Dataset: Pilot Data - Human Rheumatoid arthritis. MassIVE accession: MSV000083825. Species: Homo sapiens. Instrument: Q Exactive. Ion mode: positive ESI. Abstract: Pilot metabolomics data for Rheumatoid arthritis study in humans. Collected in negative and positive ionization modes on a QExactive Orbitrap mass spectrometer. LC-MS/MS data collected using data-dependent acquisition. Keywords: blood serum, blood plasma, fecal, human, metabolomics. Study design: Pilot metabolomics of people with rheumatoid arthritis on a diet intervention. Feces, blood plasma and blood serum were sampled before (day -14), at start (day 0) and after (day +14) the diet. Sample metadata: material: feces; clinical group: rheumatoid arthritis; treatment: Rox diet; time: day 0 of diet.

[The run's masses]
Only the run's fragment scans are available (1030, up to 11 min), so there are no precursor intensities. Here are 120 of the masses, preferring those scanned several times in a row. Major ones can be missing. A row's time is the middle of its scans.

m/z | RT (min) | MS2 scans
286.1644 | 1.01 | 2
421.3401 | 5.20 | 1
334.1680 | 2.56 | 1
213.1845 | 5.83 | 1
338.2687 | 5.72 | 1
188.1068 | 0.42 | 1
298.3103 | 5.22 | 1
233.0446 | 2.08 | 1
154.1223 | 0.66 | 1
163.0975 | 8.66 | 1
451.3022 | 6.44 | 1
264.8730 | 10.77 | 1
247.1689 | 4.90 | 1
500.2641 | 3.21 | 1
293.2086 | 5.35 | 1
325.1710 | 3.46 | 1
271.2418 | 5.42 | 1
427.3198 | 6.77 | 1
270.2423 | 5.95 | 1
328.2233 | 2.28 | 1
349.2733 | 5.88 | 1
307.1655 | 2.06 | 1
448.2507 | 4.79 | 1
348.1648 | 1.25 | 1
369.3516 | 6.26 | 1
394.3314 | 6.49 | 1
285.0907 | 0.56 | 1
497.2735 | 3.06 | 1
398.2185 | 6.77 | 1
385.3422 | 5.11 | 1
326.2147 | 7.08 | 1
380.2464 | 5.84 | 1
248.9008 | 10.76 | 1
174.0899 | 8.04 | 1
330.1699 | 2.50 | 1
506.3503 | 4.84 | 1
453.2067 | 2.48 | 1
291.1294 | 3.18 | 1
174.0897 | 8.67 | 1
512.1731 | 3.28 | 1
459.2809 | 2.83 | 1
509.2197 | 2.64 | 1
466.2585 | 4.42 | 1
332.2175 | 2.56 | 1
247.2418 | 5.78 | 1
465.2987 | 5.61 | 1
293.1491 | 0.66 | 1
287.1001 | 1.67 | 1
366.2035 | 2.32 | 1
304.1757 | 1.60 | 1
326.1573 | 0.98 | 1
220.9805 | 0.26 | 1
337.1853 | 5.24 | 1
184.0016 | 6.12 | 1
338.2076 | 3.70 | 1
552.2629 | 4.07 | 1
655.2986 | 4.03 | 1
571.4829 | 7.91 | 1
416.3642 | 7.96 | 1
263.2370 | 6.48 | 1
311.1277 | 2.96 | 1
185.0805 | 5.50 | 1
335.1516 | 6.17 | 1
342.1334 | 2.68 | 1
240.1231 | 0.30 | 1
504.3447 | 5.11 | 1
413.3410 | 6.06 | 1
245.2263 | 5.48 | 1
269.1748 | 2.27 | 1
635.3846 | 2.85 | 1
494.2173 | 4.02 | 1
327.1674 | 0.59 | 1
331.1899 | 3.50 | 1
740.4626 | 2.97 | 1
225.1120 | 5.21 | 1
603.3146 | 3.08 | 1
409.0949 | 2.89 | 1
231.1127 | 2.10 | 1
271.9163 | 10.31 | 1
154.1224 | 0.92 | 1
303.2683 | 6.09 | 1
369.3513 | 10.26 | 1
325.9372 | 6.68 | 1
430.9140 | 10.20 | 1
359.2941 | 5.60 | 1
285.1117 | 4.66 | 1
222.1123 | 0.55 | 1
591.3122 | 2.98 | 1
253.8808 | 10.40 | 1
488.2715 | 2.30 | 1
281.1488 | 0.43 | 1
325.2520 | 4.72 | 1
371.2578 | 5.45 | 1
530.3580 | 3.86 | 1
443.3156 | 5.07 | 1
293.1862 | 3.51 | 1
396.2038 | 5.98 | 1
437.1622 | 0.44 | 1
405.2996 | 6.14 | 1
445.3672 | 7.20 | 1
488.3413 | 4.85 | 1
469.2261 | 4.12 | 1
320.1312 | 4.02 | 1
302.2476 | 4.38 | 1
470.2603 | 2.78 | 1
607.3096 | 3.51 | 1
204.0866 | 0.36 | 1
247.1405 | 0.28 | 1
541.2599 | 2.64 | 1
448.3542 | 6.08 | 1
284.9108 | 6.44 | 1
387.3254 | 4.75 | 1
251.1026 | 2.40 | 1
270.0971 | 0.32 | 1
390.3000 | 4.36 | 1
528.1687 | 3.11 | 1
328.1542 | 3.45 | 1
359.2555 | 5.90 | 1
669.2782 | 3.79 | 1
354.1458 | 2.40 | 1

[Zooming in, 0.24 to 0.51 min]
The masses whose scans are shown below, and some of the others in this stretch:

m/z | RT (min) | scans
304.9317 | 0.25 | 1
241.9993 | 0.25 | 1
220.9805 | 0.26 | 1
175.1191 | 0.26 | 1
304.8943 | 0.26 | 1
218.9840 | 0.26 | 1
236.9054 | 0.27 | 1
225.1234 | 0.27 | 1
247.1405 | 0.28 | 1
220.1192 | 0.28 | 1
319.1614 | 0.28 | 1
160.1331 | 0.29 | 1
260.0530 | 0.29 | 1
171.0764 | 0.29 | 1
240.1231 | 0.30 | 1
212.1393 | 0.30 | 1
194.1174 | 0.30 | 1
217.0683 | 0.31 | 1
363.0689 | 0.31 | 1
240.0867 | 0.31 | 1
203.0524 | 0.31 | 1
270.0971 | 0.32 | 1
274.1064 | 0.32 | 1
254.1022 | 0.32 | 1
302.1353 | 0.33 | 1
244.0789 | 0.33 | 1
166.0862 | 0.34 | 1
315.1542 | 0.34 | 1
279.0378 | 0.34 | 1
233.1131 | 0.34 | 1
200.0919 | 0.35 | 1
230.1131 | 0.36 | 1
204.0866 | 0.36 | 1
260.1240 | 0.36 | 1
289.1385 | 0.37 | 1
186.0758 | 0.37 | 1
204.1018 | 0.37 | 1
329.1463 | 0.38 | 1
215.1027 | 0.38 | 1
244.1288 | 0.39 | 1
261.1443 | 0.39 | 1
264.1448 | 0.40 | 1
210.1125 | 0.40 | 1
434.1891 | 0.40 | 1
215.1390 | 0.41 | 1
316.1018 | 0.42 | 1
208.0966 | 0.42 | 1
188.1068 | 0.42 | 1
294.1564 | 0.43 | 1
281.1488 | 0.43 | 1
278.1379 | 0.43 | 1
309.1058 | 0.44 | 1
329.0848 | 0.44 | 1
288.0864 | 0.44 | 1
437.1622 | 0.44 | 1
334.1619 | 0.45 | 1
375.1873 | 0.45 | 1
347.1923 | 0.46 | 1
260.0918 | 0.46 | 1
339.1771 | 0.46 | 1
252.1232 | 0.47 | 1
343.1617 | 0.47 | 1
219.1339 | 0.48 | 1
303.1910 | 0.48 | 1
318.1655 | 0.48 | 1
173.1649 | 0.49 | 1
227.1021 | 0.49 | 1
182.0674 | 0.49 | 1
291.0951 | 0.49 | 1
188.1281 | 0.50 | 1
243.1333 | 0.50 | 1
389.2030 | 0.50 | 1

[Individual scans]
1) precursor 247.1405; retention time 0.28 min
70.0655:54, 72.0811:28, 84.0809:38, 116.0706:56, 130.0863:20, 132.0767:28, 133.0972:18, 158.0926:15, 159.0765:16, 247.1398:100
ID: Ion C9H19N4O4+, likely [M+H]+ of C9H18N4O4; structure open. Class: Carboxylic acids and derivatives.
Annotated peaks: 70.0655 C4H8N+ (C5H11N3O4 lost); 72.0811 C4H10N+ (C5H9N3O4 lost); 84.0809 C5H10N+ (C4H9N3O4 lost); 116.0706 C5H10NO2+ (C4H9N3O2 lost); 130.0863 C6H12NO2+ (C3H7N3O2 lost); 132.0767 C4H10N3O2+ (C5H9NO2 lost); 133.0972 C5H13N2O2+ (C4H6N2O2 lost); 158.0926 C6H12N3O2+ (C3H7NO2 lost); 159.0765 C6H11N2O3+ (C3H8N2O lost); 247.1398 C9H19N4O4+ precursor

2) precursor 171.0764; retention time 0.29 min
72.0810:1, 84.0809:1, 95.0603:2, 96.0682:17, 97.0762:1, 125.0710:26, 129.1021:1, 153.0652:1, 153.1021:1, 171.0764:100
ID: Tentatively 1-methyl-5-imidazolelactic acid, Cn1cncc1CC(O)C(=O)O (C7H10N2O3, [M+H]+). Class: Azoles.
Chance of each structure for C7H10N2O3 [M+H]+: 1-methyl-5-imidazolelactic acid, Cn1cncc1CC(O)C(=O)O: 55%; 2-hydroxy-3-(1-methylimidazol-4-yl)propanoic acid, Cn1cnc(CC(O)C(=O)O)c1: 7%; something else: 38%
Annotated peaks: 72.0810 C4H10N+ (C3HNO3 lost); 95.0603 C5H7N2+ (C2H4O3 lost); 97.0762 C5H9N2+ (C2H2O3 lost); 125.0710 C6H9N2O+ (CH2O2 lost); 171.0764 C7H11N2O3+ precursor

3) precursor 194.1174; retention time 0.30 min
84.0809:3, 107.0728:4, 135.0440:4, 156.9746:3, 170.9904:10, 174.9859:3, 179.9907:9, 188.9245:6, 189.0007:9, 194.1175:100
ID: Tentative composition C11H16NO2+.

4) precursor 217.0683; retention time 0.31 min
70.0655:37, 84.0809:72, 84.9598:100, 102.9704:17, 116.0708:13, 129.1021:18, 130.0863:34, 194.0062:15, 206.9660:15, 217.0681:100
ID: Fragments with one fitting formula: 70.0655 C4H8N+. Often a marker: 70.0655 (proline immonium); isomers are possible.

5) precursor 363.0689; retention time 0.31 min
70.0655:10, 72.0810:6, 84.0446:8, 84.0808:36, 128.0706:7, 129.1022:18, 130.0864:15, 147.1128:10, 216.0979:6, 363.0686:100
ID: Fragments with one fitting formula: 147.1128 C6H15N2O2+, 130.0864 C6H12NO2+, 129.1022 C6H13N2O+, 128.0706 C6H10NO2+, 84.0808 C5H10N+, 84.0446 C4H6NO+, 72.0810 C4H10N+, 70.0655 C4H8N+. Often a marker: 84.0808 (lysine or pipecolate immonium), 84.0446 (glutamate or glutamine fragment), 70.0655 (proline immonium); isomers are possible. Formula candidates: C11H16N4O8P+ 0.08.

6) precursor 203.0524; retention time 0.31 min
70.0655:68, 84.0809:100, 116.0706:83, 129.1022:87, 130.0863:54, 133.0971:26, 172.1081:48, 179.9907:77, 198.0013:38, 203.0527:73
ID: Unassigned.

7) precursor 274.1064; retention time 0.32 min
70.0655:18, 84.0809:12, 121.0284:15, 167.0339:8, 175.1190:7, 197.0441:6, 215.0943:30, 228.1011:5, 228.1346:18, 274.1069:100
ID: Precursor loses CH2O2 to 228.1011. Fragments with one fitting formula: 84.0809 C5H10N+, 70.0655 C4H8N+. Often a marker: 84.0809 (lysine or pipecolate immonium), 70.0655 (proline immonium); isomers are possible.

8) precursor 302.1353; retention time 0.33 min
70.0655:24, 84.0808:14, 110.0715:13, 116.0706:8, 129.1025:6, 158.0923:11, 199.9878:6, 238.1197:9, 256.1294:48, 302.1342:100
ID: Precursor loses CH2O2 to 256.1294, CH2O2 + H2O to 238.1197. Fragments with one fitting formula: 158.0923 C6H12N3O2+, 129.1025 C6H13N2O+, 116.0706 C5H10NO2+, 110.0715 C5H8N3+, 84.0808 C5H10N+, 70.0655 C4H8N+. Often a marker: 110.0715 (histidine immonium), 84.0808 (lysine or pipecolate immonium), 70.0655 (proline immonium); isomers are possible. Formula candidates: C12H20N3O6+ 0.23.

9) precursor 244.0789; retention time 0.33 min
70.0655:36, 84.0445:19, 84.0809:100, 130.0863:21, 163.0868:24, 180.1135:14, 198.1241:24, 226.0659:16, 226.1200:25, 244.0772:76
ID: Fragments with one fitting formula: 130.0863 C6H12NO2+, 84.0809 C5H10N+, 84.0445 C4H6NO+, 70.0655 C4H8N+. Often a marker: 84.0809 (lysine or pipecolate immonium), 84.0445 (glutamate or glutamine fragment), 70.0655 (proline immonium); isomers are possible. Formula candidates: C14H14NOS+ 0.20.

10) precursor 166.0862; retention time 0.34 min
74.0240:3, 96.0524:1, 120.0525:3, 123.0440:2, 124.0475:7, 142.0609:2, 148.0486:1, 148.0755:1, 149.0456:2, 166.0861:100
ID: Composition C9H12NO2+; not identified further.

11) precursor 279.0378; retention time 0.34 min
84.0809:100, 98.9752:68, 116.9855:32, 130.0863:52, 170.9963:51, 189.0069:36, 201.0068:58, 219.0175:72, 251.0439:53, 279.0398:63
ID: Probably not a sample metabolite as such: calcium adduct ion, CaC8H15O8+.

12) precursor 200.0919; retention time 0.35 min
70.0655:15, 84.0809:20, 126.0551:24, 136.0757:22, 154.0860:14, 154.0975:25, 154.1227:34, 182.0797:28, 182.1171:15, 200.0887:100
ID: Precursor loses CH2O2 to 154.0860, CH2O2 + H2O to 136.0757. Fragments with one fitting formula: 154.0975 C7H12N3O+, 154.0860 C8H12NO2+, 136.0757 C8H10NO+, 126.0551 C6H8NO2+, 84.0809 C5H10N+, 70.0655 C4H8N+. Often a marker: 136.0757 (tyrosine immonium), 84.0809 (lysine or pipecolate immonium), 70.0655 (proline immonium); isomers are possible.

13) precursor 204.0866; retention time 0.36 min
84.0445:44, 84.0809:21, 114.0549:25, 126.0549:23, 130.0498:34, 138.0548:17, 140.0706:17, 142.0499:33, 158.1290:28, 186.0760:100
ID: Ion C8H14NO5+, likely [M+H]+ of C8H13NO5; structure open.
Annotated peaks: 84.0445 C4H6NO+ (C4H8O4 lost); 84.0809 C5H10N+ (C3H4O5 lost); 114.0549 C5H8NO2+ (C3H6O3 lost); 126.0549 C6H8NO2+ (C2H6O3 lost); 130.0498 C5H8NO3+ (C3H6O2 lost); 138.0548 C7H8NO2+; 140.0706 C7H10NO2+ (CH2O2 + H2O lost); 142.0499 C6H8NO3+ (C2H6O2 lost); 186.0760 C8H12NO4+ (H2O lost)

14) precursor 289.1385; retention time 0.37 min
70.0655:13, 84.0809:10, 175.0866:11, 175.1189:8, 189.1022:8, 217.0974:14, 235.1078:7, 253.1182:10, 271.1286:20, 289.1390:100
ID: Ion C12H21N2O6+, likely [M+H]+ of C12H20N2O6; structure open. Class: Diazines.
Chance of each structure for C12H20N2O6 [M+H]+: 4-[6-(2,3,4-trihydroxybutyl)pyrazin-2-yl]butane-1,2,3-triol, OCC(O)C(O)Cc1cncc(CC(O)C(O)CO)n1: 9%; 4-[5-(2,3,4-trihydroxybutyl)pyrazin-2-yl]butane-1,2,3-triol, OCC(O)C(O)Cc1cnc(CC(O)C(O)CO)cn1 (in silico): 8%; 1-[5-(3,4-dihydroxybutyl)pyrazin-2-yl]butane-1,2,3,4-tetrol, OCC(O)CCc1cnc(C(O)C(O)C(O)CO)cn1: 4%; something else: 79%
Annotated peaks: 70.0655 C4H8N+; 84.0809 C5H10N+; 175.0866 C10H11N2O+; 189.1022 C11H13N2O+; 217.0974 C12H13N2O2+; 235.1078 C12H15N2O3+ (3 H2O lost); 253.1182 C12H17N2O4+ (2 H2O lost); 271.1286 C12H19N2O5+ (H2O lost); 289.1390 C12H21N2O6+ precursor

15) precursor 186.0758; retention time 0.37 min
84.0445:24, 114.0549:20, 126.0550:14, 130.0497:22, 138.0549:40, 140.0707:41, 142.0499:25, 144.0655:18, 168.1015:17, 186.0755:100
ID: Comes out with scan 13, and the two masses fit one molecule, C8H13NO5, as [M+H]+ there and [M+H-H2O]+ here. The ion is then C8H12NO4+.
Annotated peaks: 84.0445 C4H6NO+ (C4H6O3 lost); 114.0549 C5H8NO2+ (C3H4O2 lost); 126.0550 C6H8NO2+ (C2H4O2 lost); 130.0497 C5H8NO3+ (C3H4O lost); 138.0549 C7H8NO2+ (CH4O2 lost); 140.0707 C7H10NO2+ (CH2O2 lost); 142.0499 C6H8NO3+ (C2H4O lost); 144.0655 C6H10NO3+ (C2H2O lost); 186.0755 C8H12NO4+ precursor

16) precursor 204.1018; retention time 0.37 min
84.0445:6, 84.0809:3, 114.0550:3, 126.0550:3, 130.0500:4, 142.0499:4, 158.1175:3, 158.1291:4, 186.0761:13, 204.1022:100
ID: Tentative composition C12H14NO2+.

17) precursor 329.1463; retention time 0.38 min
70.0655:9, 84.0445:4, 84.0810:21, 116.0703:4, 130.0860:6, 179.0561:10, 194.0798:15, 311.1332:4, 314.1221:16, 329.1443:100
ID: Fragments with one fitting formula: 130.0860 C6H12NO2+, 116.0703 C5H10NO2+, 84.0810 C5H10N+, 84.0445 C4H6NO+, 70.0655 C4H8N+. Often a marker: 84.0810 (lysine or pipecolate immonium), 84.0445 (glutamate or glutamine fragment), 70.0655 (proline immonium); isomers are possible.

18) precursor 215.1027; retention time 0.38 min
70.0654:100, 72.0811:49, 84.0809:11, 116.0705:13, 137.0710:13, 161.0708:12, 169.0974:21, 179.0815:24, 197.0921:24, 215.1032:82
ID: Composition C9H15N2O4+; not identified further.
Annotated peaks: 70.0654 C4H8N+ (C5H7NO4 lost); 72.0811 C4H10N+ (C5H5NO4 lost); 84.0809 C5H10N+ (C4H5NO4 lost); 116.0705 C5H10NO2+ (C4H5NO2 lost); 137.0710 C7H9N2O+ (C2H6O3 lost); 161.0708 C9H9N2O+ (3 H2O lost); 169.0974 C8H13N2O2+ (CH2O2 lost); 179.0815 C9H11N2O2+ (2 H2O lost); 197.0921 C9H13N2O3+ (H2O lost); 215.1032 C9H15N2O4+ precursor

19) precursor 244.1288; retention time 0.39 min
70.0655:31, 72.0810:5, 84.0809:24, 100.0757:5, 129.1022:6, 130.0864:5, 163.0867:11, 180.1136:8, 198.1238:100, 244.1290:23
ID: Composition C10H18N3O4+; not identified further.
Annotated peaks: 70.0655 C4H8N+ (C6H10N2O4 lost); 72.0810 C4H10N+ (C6H8N2O4 lost); 84.0809 C5H10N+ (C5H8N2O4 lost); 100.0757 C5H10NO+ (C5H8N2O3 lost); 129.1022 C6H13N2O+ (C4H5NO3 lost); 130.0864 C6H12NO2+ (C4H6N2O2 lost); 163.0867 C9H11N2O+; 180.1136 C9H14N3O+ (CH2O2 + H2O lost); 198.1238 C9H16N3O2+ (CH2O2 lost); 244.1290 C10H18N3O4+ precursor

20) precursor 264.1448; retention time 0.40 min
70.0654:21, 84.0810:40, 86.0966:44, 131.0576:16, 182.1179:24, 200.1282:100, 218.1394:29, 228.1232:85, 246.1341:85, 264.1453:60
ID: Ion C11H22NO6+, likely [M+H]+ of C11H21NO6; structure open. Class: Carboxylic acids and derivatives.
Chance of each structure for C11H21NO6 [M+H]+: CC(C)CC(NCC(=O)C(O)C(O)CO)C(=O)O: 42%; CC(C)CC(NCC1(O)OCC(O)C1O)C(=O)O (in silico): 6%; CCC(C)C(NCC(=O)C(O)C(O)CO)C(=O)O: 4%; something else: 48%
Annotated peaks: 70.0654 C4H8N+ (C7H14O6 lost); 84.0810 C5H10N+ (C6H12O6 lost); 86.0966 C5H12N+ (C6H10O6 lost); 182.1179 C10H16NO2+; 200.1282 C10H18NO3+ (CH2O2 + H2O lost); 218.1394 C10H20NO4+ (CH2O2 lost); 228.1232 C11H18NO4+ (2 H2O lost); 246.1341 C11H20NO5+ (H2O lost); 264.1453 C11H22NO6+ precursor

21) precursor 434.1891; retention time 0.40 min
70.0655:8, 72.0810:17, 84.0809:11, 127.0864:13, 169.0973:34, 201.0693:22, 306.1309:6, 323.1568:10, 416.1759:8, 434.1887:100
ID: Ion C17H32N5O4S2+, likely [M+H]+ of C17H31N5O4S2; structure open. Class: Carboxylic acids and derivatives.
Annotated peaks: 70.0655 C4H8N+; 72.0810 C4H10N+; 84.0809 C5H10N+; 127.0864 C6H11N2O+; 169.0973 C8H13N2O2+; 306.1309 C12H24N3O2S2+ (C5H8N2O2 lost); 323.1568 C12H27N4O2S2+ (C5H5NO2 lost); 434.1887 C17H32N5O4S2+ precursor

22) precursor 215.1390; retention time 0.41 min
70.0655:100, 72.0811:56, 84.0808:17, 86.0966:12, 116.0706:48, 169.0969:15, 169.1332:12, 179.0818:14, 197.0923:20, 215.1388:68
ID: Tentatively Valylproline, CC(C)C(N)C(=O)N1CCCC1C(=O)O or a related isomer (C10H18N2O3, [M+H]+). A better scan would help confirm this.
Annotated peaks: 70.0655 C4H8N+ (C6H11NO3 lost); 72.0811 C4H10N+ (C6H9NO3 lost); 84.0808 C5H10N+ (C5H9NO3 lost); 86.0966 C5H12N+ (C5H7NO3 lost); 116.0706 C5H10NO2+ (C5H9NO lost); 169.0969 C8H13N2O2+ (C2H6O lost); 169.1332 C9H17N2O+ (CH2O2 lost); 215.1388 C10H19N2O3+ precursor

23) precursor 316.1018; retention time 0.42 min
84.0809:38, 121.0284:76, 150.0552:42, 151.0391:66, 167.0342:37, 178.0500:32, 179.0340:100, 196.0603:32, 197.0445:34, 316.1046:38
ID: Tentative composition C13H18NO8+.
Chance of each structure for C13H19NO9 [M+H-H2O]+: 5-N-Acetyl-9-O-acetyl-2-deoxy-2,3-didehydro-neuraminic acid, CC(=O)NC1C(O)C=C(C(=O)O)OC1C(O)C(O)COC(C)=O: 12%; something else: 88%
Annotated peaks: 84.0809 C5H10N+; 121.0284 C7H5O2+ (C6H13NO6 lost); 150.0552 C8H8NO2+ (C5H10O6 lost); 151.0391 C8H7O3+ (C5H11NO5 lost); 167.0342 C8H7O4+ (C5H11NO4 lost); 178.0500 C9H8NO3+ (C4H10O5 lost); 179.0340 C9H7O4+ (C4H11NO4 lost); 196.0603 C9H10NO4+ (C4H8O4 lost); 197.0445 C9H9O5+ (C4H9NO3 lost); 316.1046 C13H18NO8+ precursor

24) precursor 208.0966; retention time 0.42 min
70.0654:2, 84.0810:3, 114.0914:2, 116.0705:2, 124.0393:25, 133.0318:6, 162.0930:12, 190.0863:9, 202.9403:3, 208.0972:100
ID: Composition C11H14NO3+; not identified further.
Annotated peaks: 70.0654 C4H8N+ (C7H6O3 lost); 84.0810 C5H10N+ (C6H4O3 lost); 116.0705 C5H10NO2+ (C6H4O lost); 124.0393 C6H6NO2+ (C5H8O lost); 190.0863 C11H12NO2+ (H2O lost); 208.0972 C11H14NO3+ precursor

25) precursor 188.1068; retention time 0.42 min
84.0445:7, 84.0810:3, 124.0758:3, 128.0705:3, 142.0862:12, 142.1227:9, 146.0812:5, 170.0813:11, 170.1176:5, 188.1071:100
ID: Tentative composition C12H14NO+. This ion alone may not settle the call.

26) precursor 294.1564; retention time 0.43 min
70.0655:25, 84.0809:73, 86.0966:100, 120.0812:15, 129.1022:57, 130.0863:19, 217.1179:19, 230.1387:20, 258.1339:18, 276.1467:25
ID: Precursor loses H2O to 276.1467. Formula candidates: C13H20N5O3+ 0.78. If right, neutral C13H19N5O3, [M+H]+. Under C13H20N5O3+: peaks explained: 258.1339 C13H16N5O+, 130.0863 C6H12NO2+, 129.1022 C6H13N2O+, 120.0812 C8H10N+, 86.0966 C5H12N+, 84.0809 C5H10N+, 70.0655 C4H8N+. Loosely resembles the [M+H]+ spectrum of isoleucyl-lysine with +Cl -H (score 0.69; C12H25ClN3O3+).

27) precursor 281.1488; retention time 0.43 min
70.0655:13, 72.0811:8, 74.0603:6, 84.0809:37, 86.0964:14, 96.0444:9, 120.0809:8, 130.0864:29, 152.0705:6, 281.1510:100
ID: Composition C14H21N2O4+; not identified further. Class: Carboxylic acids and derivatives.
Annotated peaks: 70.0655 C4H8N+; 72.0811 C4H10N+; 74.0603 C3H8NO+; 84.0809 C5H10N+ (C9H11NO4 lost); 86.0964 C5H12N+ (C9H9NO4 lost); 96.0444 C5H6NO+ (C9H15NO3 lost); 120.0809 C8H10N+ (C6H11NO4 lost); 130.0864 C6H12NO2+ (C8H9NO2 lost); 152.0705 C8H10NO2+ (C6H11NO2 lost); 281.1510 C14H21N2O4+ precursor

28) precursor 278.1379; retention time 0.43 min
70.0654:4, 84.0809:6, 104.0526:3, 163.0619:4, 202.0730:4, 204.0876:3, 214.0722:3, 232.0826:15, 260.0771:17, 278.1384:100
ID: Fragments with one fitting formula: 84.0809 C5H10N+, 70.0654 C4H8N+. Often a marker: 84.0809 (lysine or pipecolate immonium), 70.0654 (proline immonium); isomers are possible.

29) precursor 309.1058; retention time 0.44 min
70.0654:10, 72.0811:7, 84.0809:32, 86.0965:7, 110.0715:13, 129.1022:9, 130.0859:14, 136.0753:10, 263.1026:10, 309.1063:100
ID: Tentative composition C12H18N2NaO6+. This ion alone may not settle the call.
Annotated peaks: 70.0654 C4H8N+; 72.0811 C4H10N+; 84.0809 C5H10N+; 86.0965 C5H12N+; 129.1022 C6H13N2O+ (C6H5NaO5 lost); 130.0859 C6H12NO2+ (C6H6NNaO4 lost); 136.0753 C8H10NO+ (C4H8NNaO5 lost); 309.1063 C12H18N2NaO6+ precursor

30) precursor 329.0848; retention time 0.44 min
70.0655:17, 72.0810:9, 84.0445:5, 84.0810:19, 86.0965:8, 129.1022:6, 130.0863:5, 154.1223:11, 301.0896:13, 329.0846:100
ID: Precursor loses CO to 301.0896. Fragments with one fitting formula: 86.0965 C5H12N+, 84.0810 C5H10N+, 84.0445 C4H6NO+, 72.0810 C4H10N+, 70.0655 C4H8N+. Often a marker: 86.0965 (leucine or isoleucine immonium), 84.0810 (lysine or pipecolate immonium), 84.0445 (glutamate or glutamine fragment); isomers are possible.

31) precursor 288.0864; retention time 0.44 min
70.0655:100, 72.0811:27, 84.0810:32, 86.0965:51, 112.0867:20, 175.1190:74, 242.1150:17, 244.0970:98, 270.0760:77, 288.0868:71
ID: Precursor loses H2O to 270.0760, CO2 to 244.0970. Fragments with one fitting formula: 112.0867 C5H10N3+, 86.0965 C5H12N+, 84.0810 C5H10N+, 72.0811 C4H10N+, 70.0655 C4H8N+. Often a marker: 86.0965 (leucine or isoleucine immonium), 84.0810 (lysine or pipecolate immonium), 70.0655 (proline immonium); isomers are possible.

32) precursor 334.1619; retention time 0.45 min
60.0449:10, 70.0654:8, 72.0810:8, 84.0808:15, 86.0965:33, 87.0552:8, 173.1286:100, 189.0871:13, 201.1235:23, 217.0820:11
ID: Ion C13H24N3O7+, likely [M+H]+ of C13H23N3O7; structure open. Class: Polypeptides.
Chance of each structure for C13H23N3O7 [M+H]+: Ser-Leu-Asp, CC(C)CC(NC(=O)C(N)CO)C(=O)NC(CC(=O)O)C(=O)O: 11%; Ser-Ile-Asp, CCC(C)C(NC(=O)C(N)CO)C(=O)NC(CC(=O)O)C(=O)O: 3%; something else: 86%
Annotated peaks: 60.0449 C2H6NO+; 70.0654 C4H8N+; 72.0810 C4H10N+; 84.0808 C5H10N+; 86.0965 C5H12N+; 87.0552 C3H7N2O+; 173.1286 C8H17N2O2+ (C5H7NO5 lost); 189.0871 C7H13N2O4+ (C6H11NO3 lost); 201.1235 C9H17N2O3+ (C4H7NO4 lost); 217.0820 C8H13N2O5+ (C5H11NO2 lost)

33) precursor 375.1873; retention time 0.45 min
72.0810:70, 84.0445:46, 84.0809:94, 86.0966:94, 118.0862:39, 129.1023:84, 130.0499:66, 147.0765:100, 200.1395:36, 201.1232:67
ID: Tentatively Asp-Leu-Gln, CC(C)CC(NC(=O)C(N)CC(=O)O)C(=O)NC(CCC(N)=O)C(=O)O or a related isomer (C15H26N4O7, [M+H]+).
Annotated peaks: 72.0810 C4H10N+; 84.0445 C4H6NO+; 84.0809 C5H10N+; 86.0966 C5H12N+; 118.0862 C5H12NO2+; 129.1023 C6H13N2O+; 130.0499 C5H8NO3+; 147.0765 C5H11N2O3+; 200.1395 C9H18N3O2+ (C6H9NO5 lost); 201.1232 C9H17N2O3+ (C6H10N2O4 lost)

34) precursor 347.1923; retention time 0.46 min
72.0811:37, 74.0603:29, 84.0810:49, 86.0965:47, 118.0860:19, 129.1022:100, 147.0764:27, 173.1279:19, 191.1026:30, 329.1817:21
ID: Ion C14H27N4O6+, likely [M+H]+ of C14H26N4O6; structure open.
Chance of each structure for C14H26N4O6 [M+H]+: CC(NC(=O)C(NC(=O)CN)C(C)C)C(=O)NC(C(=O)O)C(C)O (in silico): 6%; CC(NC(=O)C(NC(=O)C(NC(=O)CN)C(C)C)C(C)O)C(=O)O (in silico): 5%; something else: 89%
Annotated peaks: 72.0811 C4H10N+; 74.0603 C3H8NO+; 84.0810 C5H10N+; 86.0965 C5H12N+; 118.0860 C5H12NO2+; 129.1022 C6H13N2O+; 147.0764 C5H11N2O3+; 173.1279 C8H17N2O2+ (C6H10N2O4 lost); 191.1026 C7H15N2O4+ (C7H12N2O2 lost); 329.1817 C14H25N4O5+ (H2O lost)

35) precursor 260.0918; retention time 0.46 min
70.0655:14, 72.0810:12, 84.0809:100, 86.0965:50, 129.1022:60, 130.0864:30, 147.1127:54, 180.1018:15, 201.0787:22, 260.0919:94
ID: Fragments with one fitting formula: 129.1022 C6H13N2O+, 72.0810 C4H10N+, 70.0655 C4H8N+.

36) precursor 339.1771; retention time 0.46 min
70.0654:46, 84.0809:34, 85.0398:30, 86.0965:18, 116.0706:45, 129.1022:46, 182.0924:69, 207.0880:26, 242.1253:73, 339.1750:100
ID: Fragments with one fitting formula: 129.1022 C6H13N2O+, 116.0706 C5H10NO2+, 86.0965 C5H12N+, 85.0398 C3H5N2O+, 84.0809 C5H10N+, 70.0654 C4H8N+. Often a marker: 86.0965 (leucine or isoleucine immonium), 84.0809 (lysine or pipecolate immonium), 70.0654 (proline immonium); isomers are possible. Formula candidates: C14H23N6O4+ 0.32.

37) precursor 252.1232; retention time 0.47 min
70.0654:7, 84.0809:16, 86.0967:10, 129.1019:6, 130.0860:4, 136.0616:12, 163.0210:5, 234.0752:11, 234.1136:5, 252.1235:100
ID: Tentative composition C13H18NO4+.
Annotated peaks: 70.0654 C4H8N+ (C9H10O4 lost); 84.0809 C5H10N+ (C8H8O4 lost); 86.0967 C5H12N+ (C8H6O4 lost); 130.0860 C6H12NO2+ (C7H6O2 lost); 252.1235 C13H18NO4+ precursor

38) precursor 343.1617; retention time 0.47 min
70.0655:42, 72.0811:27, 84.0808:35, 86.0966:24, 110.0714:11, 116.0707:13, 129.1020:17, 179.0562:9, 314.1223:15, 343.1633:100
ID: Fragments with one fitting formula: 129.1020 C6H13N2O+, 116.0707 C5H10NO2+, 110.0714 C5H8N3+, 86.0966 C5H12N+, 84.0808 C5H10N+, 72.0811 C4H10N+, 70.0655 C4H8N+. Often a marker: 110.0714 (histidine immonium), 86.0966 (leucine or isoleucine immonium), 84.0808 (lysine or pipecolate immonium); isomers are possible. Formula candidates: C14H23N4O6+ 0.39.

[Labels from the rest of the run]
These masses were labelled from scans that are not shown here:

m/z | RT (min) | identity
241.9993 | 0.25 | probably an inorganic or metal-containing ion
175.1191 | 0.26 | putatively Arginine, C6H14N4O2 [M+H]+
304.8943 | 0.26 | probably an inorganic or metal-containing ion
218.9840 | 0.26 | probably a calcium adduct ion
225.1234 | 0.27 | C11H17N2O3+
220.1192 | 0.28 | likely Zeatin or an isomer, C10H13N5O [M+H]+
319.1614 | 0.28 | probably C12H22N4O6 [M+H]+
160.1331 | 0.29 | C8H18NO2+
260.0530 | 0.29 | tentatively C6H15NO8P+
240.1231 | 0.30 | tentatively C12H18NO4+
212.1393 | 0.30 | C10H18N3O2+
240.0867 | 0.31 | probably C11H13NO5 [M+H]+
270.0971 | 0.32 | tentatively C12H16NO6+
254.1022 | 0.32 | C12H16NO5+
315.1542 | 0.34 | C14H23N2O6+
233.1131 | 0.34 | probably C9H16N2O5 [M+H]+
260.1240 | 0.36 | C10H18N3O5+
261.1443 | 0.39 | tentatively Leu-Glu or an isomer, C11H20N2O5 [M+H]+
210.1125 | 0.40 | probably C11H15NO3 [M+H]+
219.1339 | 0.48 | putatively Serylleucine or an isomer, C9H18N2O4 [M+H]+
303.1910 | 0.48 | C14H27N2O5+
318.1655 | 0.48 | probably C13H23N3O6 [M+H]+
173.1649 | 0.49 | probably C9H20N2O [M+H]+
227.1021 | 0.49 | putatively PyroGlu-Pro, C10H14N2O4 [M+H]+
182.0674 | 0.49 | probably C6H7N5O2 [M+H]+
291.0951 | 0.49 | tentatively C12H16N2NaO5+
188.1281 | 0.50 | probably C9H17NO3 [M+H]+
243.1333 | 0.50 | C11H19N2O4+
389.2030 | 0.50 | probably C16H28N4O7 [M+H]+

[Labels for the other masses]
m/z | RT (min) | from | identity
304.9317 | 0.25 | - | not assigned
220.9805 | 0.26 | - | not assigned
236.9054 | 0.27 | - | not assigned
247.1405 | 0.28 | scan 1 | probably C9H18N4O4 [M+H]+
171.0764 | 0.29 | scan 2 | tentatively 1-methyl-5-imidazolelactic acid, C7H10N2O3 [M+H]+
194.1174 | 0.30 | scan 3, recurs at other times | tentatively C11H16NO2+ (perhaps background, or a peak's tail)
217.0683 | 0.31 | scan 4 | not assigned
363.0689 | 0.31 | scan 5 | not assigned
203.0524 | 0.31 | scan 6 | not assigned
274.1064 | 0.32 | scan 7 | not assigned
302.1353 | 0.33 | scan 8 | not assigned
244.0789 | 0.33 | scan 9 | not assigned
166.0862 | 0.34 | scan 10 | probably C9H12NO2+
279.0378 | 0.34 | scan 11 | probably a calcium adduct ion
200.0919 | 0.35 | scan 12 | not assigned
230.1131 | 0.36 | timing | probably [M+H-NH3]+ of the molecule that gives 247.1405 (C9H18N4O4)
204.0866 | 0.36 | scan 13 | probably C8H13NO5 [M+H]+
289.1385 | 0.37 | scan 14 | probably C12H20N2O6 [M+H]+
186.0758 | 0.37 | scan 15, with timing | probably [M+H-H2O]+ of the molecule that gives 204.0866 (C8H13NO5)
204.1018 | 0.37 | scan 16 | tentatively C12H14NO2+
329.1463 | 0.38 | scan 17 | not assigned
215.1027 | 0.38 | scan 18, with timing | probably [M+H-H2O]+ of the molecule that gives 233.1131 (C9H16N2O5)
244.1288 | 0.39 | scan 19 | C10H18N3O4+
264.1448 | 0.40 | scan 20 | probably C11H21NO6 [M+H]+
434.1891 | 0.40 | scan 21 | probably C17H31N5O4S2 [M+H]+
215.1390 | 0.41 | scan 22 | tentatively Valylproline or an isomer, C10H18N2O3 [M+H]+
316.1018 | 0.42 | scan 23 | tentatively C13H18NO8+
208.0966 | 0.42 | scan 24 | C11H14NO3+
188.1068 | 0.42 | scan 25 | tentatively C12H14NO+
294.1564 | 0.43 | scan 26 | not assigned
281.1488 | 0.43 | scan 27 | C14H21N2O4+
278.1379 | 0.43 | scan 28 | not assigned
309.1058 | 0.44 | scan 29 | tentatively C12H18N2NaO6+
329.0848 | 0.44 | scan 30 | not assigned
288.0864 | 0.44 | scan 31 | not assigned
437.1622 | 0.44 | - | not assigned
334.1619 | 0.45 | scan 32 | probably C13H23N3O7 [M+H]+
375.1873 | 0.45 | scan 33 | tentatively Asp-Leu-Gln or an isomer, C15H26N4O7 [M+H]+
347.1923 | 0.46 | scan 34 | probably C14H26N4O6 [M+H]+
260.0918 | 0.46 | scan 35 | not assigned
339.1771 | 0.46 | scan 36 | not assigned
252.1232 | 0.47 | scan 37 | tentatively C13H18NO4+
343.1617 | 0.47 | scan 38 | not assigned

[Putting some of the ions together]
- At 0.28 min, 2 masses probably come from one molecule, C9H18N4O4: 247.1405 [M+H]+ and 230.1131 [M+H-NH3]+.
- At 0.34 min, 2 masses probably come from one molecule, C9H16N2O5: 233.1131 [M+H]+ and 215.1027 [M+H-H2O]+.
- At 0.36 min, 2 masses probably come from one molecule, C8H13NO5: 204.0866 [M+H]+ and 186.0758 [M+H-H2O]+.